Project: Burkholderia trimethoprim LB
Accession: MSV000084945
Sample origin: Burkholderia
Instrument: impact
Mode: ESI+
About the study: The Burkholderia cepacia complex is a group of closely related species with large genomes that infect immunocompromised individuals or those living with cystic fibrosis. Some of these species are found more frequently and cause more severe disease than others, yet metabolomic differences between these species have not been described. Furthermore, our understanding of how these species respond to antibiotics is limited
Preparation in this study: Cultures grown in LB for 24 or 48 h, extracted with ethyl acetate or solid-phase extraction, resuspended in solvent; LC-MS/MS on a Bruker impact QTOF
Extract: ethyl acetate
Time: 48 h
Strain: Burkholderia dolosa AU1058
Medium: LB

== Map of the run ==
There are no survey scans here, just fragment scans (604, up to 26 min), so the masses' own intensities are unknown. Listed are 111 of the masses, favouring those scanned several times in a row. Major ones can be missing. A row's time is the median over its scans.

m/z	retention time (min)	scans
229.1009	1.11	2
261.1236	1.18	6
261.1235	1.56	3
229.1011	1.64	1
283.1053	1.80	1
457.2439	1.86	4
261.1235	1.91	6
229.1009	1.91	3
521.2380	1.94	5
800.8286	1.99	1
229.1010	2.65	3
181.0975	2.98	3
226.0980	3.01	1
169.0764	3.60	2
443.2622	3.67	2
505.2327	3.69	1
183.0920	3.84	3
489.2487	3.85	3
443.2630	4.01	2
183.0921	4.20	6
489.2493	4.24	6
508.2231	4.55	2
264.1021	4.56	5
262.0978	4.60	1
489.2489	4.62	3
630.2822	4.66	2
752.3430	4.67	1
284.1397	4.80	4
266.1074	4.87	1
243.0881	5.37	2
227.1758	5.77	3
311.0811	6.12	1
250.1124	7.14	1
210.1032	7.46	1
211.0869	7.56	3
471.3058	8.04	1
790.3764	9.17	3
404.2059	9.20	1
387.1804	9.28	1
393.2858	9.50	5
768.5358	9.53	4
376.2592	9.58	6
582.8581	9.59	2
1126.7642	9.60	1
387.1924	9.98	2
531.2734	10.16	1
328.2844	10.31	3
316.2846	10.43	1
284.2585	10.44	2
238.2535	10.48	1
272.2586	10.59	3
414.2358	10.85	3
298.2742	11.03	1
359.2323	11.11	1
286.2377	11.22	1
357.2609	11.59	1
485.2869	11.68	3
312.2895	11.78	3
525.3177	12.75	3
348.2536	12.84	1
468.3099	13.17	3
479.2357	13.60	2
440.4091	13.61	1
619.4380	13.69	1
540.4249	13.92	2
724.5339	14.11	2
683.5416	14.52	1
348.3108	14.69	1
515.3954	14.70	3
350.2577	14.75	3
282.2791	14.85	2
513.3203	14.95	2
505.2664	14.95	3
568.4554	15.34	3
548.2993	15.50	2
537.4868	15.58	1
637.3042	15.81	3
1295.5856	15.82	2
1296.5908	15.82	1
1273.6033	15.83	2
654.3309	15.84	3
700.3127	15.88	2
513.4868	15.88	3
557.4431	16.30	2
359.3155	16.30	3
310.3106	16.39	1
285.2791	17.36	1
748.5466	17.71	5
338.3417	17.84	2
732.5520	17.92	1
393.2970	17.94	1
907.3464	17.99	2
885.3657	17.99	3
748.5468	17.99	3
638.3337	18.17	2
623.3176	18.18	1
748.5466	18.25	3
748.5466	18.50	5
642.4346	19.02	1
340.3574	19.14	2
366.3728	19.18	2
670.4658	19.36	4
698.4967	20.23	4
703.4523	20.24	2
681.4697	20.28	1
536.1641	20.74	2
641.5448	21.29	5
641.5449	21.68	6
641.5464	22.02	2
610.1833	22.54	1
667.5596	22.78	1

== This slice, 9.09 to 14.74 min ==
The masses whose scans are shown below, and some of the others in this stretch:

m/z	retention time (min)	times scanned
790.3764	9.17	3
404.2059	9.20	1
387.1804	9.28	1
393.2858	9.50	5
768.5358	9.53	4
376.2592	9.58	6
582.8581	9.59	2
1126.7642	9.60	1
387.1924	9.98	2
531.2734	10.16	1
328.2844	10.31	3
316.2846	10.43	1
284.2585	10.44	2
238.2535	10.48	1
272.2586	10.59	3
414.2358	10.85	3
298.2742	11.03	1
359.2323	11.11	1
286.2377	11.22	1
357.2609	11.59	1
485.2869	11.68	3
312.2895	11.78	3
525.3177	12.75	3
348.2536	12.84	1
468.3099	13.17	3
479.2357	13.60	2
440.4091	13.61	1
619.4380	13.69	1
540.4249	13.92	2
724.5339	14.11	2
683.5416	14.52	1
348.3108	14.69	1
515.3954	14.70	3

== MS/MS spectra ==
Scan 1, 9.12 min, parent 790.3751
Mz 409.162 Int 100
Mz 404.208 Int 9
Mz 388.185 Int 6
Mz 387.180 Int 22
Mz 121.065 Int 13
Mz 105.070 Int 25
By mass alone: 121.065 C8H9O+, 105.070 C8H9+.

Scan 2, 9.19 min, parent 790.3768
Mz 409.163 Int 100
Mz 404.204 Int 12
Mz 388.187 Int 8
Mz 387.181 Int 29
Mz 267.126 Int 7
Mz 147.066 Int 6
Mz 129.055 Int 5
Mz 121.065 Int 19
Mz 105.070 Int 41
Likely formula C22H26O6 ([2M+NH4]+, ion C44H56NO12+). This ion alone may not settle the call.
Fragment ions:
105.070: C8H9+
121.065: C8H9O+
129.055: C6H9O3+
147.066: C6H11O4+
387.181: C22H27O6+
404.204: C19H32O9+•

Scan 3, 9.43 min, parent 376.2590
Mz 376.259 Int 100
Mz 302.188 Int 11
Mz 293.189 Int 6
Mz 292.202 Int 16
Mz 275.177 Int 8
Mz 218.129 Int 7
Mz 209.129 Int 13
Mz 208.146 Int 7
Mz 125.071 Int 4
[M+H]+ of C21H33N3O3; best candidate, uncertain: CC(C)(C)C(=O)Nc1cc(NC(=O)C(C)(C)C)cc(NC(=O)C(C)(C)C)c1. Likely class: Benzene and substituted derivatives.
Candidates for C21H33N3O3 [M+H]+, with the chance of each:
CC(C)(C)C(=O)Nc1cc(NC(=O)C(C)(C)C)cc(NC(=O)C(C)(C)C)c1: 0.70
not listed: 0.30
Fragment ions:
125.071: C6H9N2O+
208.146: C13H20O2+•
209.129: C11H17N2O2+
218.129: C12H16N3O+
275.177: C16H23N2O2+
292.202: C16H26N3O2+ (loss of C5H8O)
376.259: C21H34N3O3+ precursor

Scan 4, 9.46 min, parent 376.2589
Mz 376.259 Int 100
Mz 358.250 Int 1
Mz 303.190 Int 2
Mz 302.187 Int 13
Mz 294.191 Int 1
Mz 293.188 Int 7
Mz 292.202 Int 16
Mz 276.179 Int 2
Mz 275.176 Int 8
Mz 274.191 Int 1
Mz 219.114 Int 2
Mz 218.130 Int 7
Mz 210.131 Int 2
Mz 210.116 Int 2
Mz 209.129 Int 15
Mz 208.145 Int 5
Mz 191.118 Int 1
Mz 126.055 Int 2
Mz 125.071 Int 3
[M+H]+ of C21H33N3O3, probably CC(C)(C)C(=O)Nc1cc(NC(=O)C(C)(C)C)cc(NC(=O)C(C)(C)C)c1. Likely class: Benzene and substituted derivatives.
Candidates for C21H33N3O3 [M+H]+, with the chance of each:
CC(C)(C)C(=O)Nc1cc(NC(=O)C(C)(C)C)cc(NC(=O)C(C)(C)C)c1: 0.71
not listed: 0.29
Fragment ions:
125.071: C6H9N2O+
126.055: C6H8NO2+
191.118: C11H15N2O+
208.145: C11H18N3O+
209.129: C11H17N2O2+
218.130: C12H16N3O+
219.114: C12H15N2O2+
274.191: C16H24N3O+
275.176: C16H23N2O2+
292.202: C16H26N3O2+ (loss of C5H8O)
293.188: C19H23N3+•
302.187: C17H24N3O2+ (loss of C4H10O)
358.250: C21H32N3O2+ (loss of H2O)
376.259: C21H34N3O3+ precursor

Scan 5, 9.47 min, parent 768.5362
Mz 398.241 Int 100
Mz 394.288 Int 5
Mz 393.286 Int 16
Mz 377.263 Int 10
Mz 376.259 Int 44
Elutes with scan 4, and together they fit one molecule, C21H33N3O3, as [M+H]+ there and [2M+NH4]+ here. [2M+NH4]+ of C21H33N3O3; best candidate, uncertain: CC(C)(C)C(=O)Nc1cc(NC(=O)C(C)(C)C)cc(NC(=O)C(C)(C)C)c1. This ion alone may not settle the call.
Fragment ions:
376.259: C21H34N3O3+
393.286: C21H37N4O3+
398.241: C18H32N5O5+

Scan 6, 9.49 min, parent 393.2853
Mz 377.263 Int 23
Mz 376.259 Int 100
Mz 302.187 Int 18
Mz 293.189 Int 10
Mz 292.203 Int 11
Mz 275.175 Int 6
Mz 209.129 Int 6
Appears at about the same time as scan 4, and the two masses fit one molecule, C21H33N3O3, as [M+H]+ there and [M+NH4]+ here. [M+NH4]+ of C21H33N3O3; best candidate, uncertain: CC(C)(C)C(=O)Nc1cc(NC(=O)C(C)(C)C)cc(NC(=O)C(C)(C)C)c1.
Candidates for C21H33N3O3 [M+NH4]+, with the chance of each:
CC(C)(C)C(=O)Nc1cc(NC(=O)C(C)(C)C)cc(NC(=O)C(C)(C)C)c1: 0.67
N-[3,5-bis(2-methylbutanoylamino)phenyl]-2-methylbutanamide, CCC(C)C(=O)Nc1cc(NC(=O)C(C)CC)cc(NC(=O)C(C)CC)c1: 0.05
not listed: 0.28
Fragment ions:
209.129: C11H17N2O2+
275.175: C16H23N2O2+
292.203: C16H26N3O2+
376.259: C21H34N3O3+ (loss of NH3)

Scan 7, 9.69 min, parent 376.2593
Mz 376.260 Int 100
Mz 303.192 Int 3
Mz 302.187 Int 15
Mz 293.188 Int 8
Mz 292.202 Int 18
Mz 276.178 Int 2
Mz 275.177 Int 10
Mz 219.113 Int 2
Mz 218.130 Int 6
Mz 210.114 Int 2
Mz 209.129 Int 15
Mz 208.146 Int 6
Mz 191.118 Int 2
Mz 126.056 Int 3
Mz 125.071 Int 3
[M+H]+ of C21H33N3O3, probably CC(C)(C)C(=O)Nc1cc(NC(=O)C(C)(C)C)cc(NC(=O)C(C)(C)C)c1.
Candidates for C21H33N3O3 [M+H]+, with the chance of each:
CC(C)(C)C(=O)Nc1cc(NC(=O)C(C)(C)C)cc(NC(=O)C(C)(C)C)c1: 0.71
not listed: 0.29
Fragment ions:
125.071: C6H9N2O+
126.056: C6H8NO2+
191.118: C11H15N2O+
208.146: C11H18N3O+
209.129: C11H17N2O2+
218.130: C12H16N3O+
219.113: C12H15N2O2+
275.177: C16H23N2O2+
292.202: C16H26N3O2+ (loss of C5H8O)
302.187: C17H24N3O2+ (loss of C4H10O)
376.260: C21H34N3O3+ precursor

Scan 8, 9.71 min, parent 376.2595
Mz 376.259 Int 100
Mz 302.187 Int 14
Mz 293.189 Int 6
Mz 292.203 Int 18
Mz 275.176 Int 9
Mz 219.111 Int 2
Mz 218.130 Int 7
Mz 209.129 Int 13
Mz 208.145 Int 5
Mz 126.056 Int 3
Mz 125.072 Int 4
[M+H]+ of C21H33N3O3, probably CC(C)(C)C(=O)Nc1cc(NC(=O)C(C)(C)C)cc(NC(=O)C(C)(C)C)c1.
Candidates for C21H33N3O3 [M+H]+, with the chance of each:
CC(C)(C)C(=O)Nc1cc(NC(=O)C(C)(C)C)cc(NC(=O)C(C)(C)C)c1: 0.71
not listed: 0.29
Fragment ions:
125.072: C6H9N2O+
126.056: C6H8NO2+
208.145: C11H18N3O+
209.129: C11H17N2O2+
218.130: C12H16N3O+
275.176: C16H23N2O2+
292.203: C16H26N3O2+ (loss of C5H8O)
293.189: C19H23N3+•
302.187: C17H24N3O2+ (loss of C4H10O)
376.259: C21H34N3O3+ precursor

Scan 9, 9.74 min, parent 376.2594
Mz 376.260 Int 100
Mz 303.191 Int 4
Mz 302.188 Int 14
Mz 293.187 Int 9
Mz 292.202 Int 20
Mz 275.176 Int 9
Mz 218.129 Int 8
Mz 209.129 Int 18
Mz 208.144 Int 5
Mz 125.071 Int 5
[M+H]+ of C21H33N3O3, probably CC(C)(C)C(=O)Nc1cc(NC(=O)C(C)(C)C)cc(NC(=O)C(C)(C)C)c1.
Candidates for C21H33N3O3 [M+H]+, with the chance of each:
CC(C)(C)C(=O)Nc1cc(NC(=O)C(C)(C)C)cc(NC(=O)C(C)(C)C)c1: 0.70
not listed: 0.30
Fragment ions:
125.071: C6H9N2O+
208.144: C11H18N3O+
209.129: C11H17N2O2+
218.129: C12H16N3O+
275.176: C16H23N2O2+
292.202: C16H26N3O2+ (loss of C5H8O)
293.187: C16H25N2O3+ (loss of C5H9N)
302.188: C19H26O3+•
376.260: C21H34N3O3+ precursor

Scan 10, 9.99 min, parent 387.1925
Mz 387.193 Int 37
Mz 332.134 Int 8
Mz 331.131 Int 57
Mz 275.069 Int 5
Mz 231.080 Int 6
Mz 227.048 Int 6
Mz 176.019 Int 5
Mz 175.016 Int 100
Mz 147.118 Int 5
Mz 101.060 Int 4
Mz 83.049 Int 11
Ion formula probably C19H32O6P+.
Candidates for C19H31O6P [M+H]+, with the chance of each:
CC(C)(C)c1ccc(OP2(=O)OCC(CO)(CO)CO2)c(C(C)(C)C)c1 (in silico): 0.18
not listed: 0.82
Fragment ions:
83.049: C5H7O+
101.060: C5H9O2+
147.118: C11H15+
175.016: C6H8O4P+
227.048: C10H12O4P+
275.069: C11H16O6P+
331.131: C15H24O6P+ (loss of C4H8)
387.193: C19H32O6P+ precursor

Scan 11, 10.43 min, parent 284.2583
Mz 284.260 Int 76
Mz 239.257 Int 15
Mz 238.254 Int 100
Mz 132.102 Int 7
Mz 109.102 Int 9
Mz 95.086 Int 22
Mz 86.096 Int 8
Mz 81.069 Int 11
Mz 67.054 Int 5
The ion is C17H34NO2+.

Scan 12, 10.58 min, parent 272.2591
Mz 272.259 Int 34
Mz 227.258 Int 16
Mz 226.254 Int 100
[M+H]+ of C16H33NO2; a weak lead is 2-aminohexadecanoic acid, CCCCCCCCCCCCCCC(N)C(=O)O or something close to it. Likely class: Carboxylic acids and derivatives.
Fragment ions:
226.254: C15H32N+ (loss of CH2O2)
272.259: C16H34NO2+ precursor

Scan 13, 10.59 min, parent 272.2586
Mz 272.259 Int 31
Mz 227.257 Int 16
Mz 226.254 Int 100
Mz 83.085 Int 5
[M+H]+ of C16H33NO2; a weak lead is 2-aminohexadecanoic acid, CCCCCCCCCCCCCCC(N)C(=O)O or something close to it.
Fragment ions:
83.085: C6H11+
226.254: C15H32N+ (loss of CH2O2)
272.259: C16H34NO2+ precursor

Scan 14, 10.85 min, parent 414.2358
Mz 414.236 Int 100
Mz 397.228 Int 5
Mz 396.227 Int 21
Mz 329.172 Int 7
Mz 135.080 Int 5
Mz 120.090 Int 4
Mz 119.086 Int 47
By mass alone: 135.080 C9H11O+, 119.086 C9H11+. Ranked ion formulas (unconfirmed): C21H33N3NaO4+, score 0.14.

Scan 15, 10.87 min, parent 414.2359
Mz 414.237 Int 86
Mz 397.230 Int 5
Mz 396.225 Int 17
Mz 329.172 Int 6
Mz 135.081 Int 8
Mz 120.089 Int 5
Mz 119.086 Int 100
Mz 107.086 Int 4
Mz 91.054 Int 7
Losses from the precursor: H2O to 396.225. By mass alone: 135.081 C9H11O+, 119.086 C9H11+, 91.054 C7H7+.

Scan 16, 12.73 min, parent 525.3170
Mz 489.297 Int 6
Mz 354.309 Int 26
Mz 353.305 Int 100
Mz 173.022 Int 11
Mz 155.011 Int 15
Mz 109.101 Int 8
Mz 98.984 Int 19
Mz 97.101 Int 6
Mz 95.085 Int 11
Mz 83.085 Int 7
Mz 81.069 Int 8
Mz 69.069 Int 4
Likely formula C25H49O9P ([M+H]+, ion C25H50O9P+).
Fragment ions:
83.085: C6H11+
95.085: C7H11+
97.101: C7H13+
98.984: H4O4P+
109.101: C8H13+
155.011: C3H8O5P+
353.305: C22H41O3+
489.297: C25H46O7P+ (loss of 2 H2O)

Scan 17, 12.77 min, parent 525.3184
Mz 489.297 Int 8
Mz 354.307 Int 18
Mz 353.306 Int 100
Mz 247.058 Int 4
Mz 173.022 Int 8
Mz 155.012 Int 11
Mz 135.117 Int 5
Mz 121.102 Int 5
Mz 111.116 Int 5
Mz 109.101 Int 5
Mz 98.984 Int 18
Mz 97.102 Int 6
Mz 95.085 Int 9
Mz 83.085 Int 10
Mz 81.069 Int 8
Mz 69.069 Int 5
Likely formula C25H49O9P ([M+H]+, ion C25H50O9P+). Likely class: Glycerophospholipids.
Fragment ions:
69.069: C5H9+
83.085: C6H11+
95.085: C7H11+
97.102: C7H13+
98.984: H4O4P+
109.101: C8H13+
121.102: C9H13+
135.117: C10H15+
173.022: C3H10O6P+
247.058: C6H16O8P+
353.306: C22H41O3+
489.297: C25H46O7P+ (loss of 2 H2O)

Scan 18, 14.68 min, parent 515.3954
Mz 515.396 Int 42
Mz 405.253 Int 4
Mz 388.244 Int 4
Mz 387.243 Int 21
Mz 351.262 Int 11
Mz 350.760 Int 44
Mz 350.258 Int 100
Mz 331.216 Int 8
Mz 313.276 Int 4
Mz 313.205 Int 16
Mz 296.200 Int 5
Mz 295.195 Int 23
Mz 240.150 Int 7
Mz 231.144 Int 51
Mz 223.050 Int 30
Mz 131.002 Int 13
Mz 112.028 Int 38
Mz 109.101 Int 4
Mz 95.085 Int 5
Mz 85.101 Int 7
By mass alone: 95.085 C7H11+, 85.101 C6H13+.

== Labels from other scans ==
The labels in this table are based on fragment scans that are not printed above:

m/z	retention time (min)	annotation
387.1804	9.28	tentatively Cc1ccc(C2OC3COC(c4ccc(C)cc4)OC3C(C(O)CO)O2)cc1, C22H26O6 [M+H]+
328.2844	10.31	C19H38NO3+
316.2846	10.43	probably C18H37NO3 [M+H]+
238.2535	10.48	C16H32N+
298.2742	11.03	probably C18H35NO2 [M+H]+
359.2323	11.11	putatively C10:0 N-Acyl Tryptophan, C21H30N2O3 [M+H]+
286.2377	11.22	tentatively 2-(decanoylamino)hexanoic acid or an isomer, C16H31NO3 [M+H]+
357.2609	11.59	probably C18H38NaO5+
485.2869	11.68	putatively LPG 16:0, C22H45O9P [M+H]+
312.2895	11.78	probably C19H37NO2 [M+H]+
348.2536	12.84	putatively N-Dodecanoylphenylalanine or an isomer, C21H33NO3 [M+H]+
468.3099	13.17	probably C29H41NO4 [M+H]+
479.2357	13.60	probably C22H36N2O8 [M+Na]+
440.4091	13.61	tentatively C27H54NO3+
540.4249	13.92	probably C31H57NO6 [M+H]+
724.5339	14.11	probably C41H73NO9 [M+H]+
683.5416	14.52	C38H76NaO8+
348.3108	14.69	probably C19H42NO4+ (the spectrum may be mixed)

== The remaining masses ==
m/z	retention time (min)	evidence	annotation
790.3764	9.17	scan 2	probably C22H26O6 [2M+NH4]+
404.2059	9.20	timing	probably [M+NH4]+ of the molecule that gives 387.1804 (C22H26O6)
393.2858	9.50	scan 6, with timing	probably [M+NH4]+ of the molecule that gives 376.2592 (C21H33N3O3), usually a lab contaminant
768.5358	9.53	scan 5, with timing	probably [2M+NH4]+ of the molecule that gives 376.2592 (C21H33N3O3), usually a lab contaminant
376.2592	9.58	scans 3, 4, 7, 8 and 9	likely CC(C)(C)C(=O)Nc1cc(NC(=O)C(C)(C)C)cc(NC(=O)C(C)(C)C)c1, C21H33N3O3 [M+H]+, usually a lab contaminant
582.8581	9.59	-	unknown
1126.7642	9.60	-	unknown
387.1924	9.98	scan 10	tentatively C19H32O6P+
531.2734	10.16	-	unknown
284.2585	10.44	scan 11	probably C17H34NO2+
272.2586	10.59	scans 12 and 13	tentatively 2-aminohexadecanoic acid or an isomer, C16H33NO2 [M+H]+
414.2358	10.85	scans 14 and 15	unknown
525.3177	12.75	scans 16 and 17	probably C25H49O9P [M+H]+
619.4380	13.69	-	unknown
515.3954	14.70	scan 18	unknown

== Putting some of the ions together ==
- At 9.28 min, 2 masses probably come from one molecule, tentatively Cc1ccc(C2OC3COC(c4ccc(C)cc4)OC3C(C(O)CO)O2)cc1 (C22H26O6): 387.1804 [M+H]+ and 404.2059 [M+NH4]+.
- At 9.58 min, 3 masses probably come from one molecule, likely CC(C)(C)C(=O)Nc1cc(NC(=O)C(C)(C)C)cc(NC(=O)C(C)(C)C)c1 (C21H33N3O3), usually a lab contaminant: 376.2592 [M+H]+, 393.2858 [M+NH4]+ and 768.5358 [2M+NH4]+.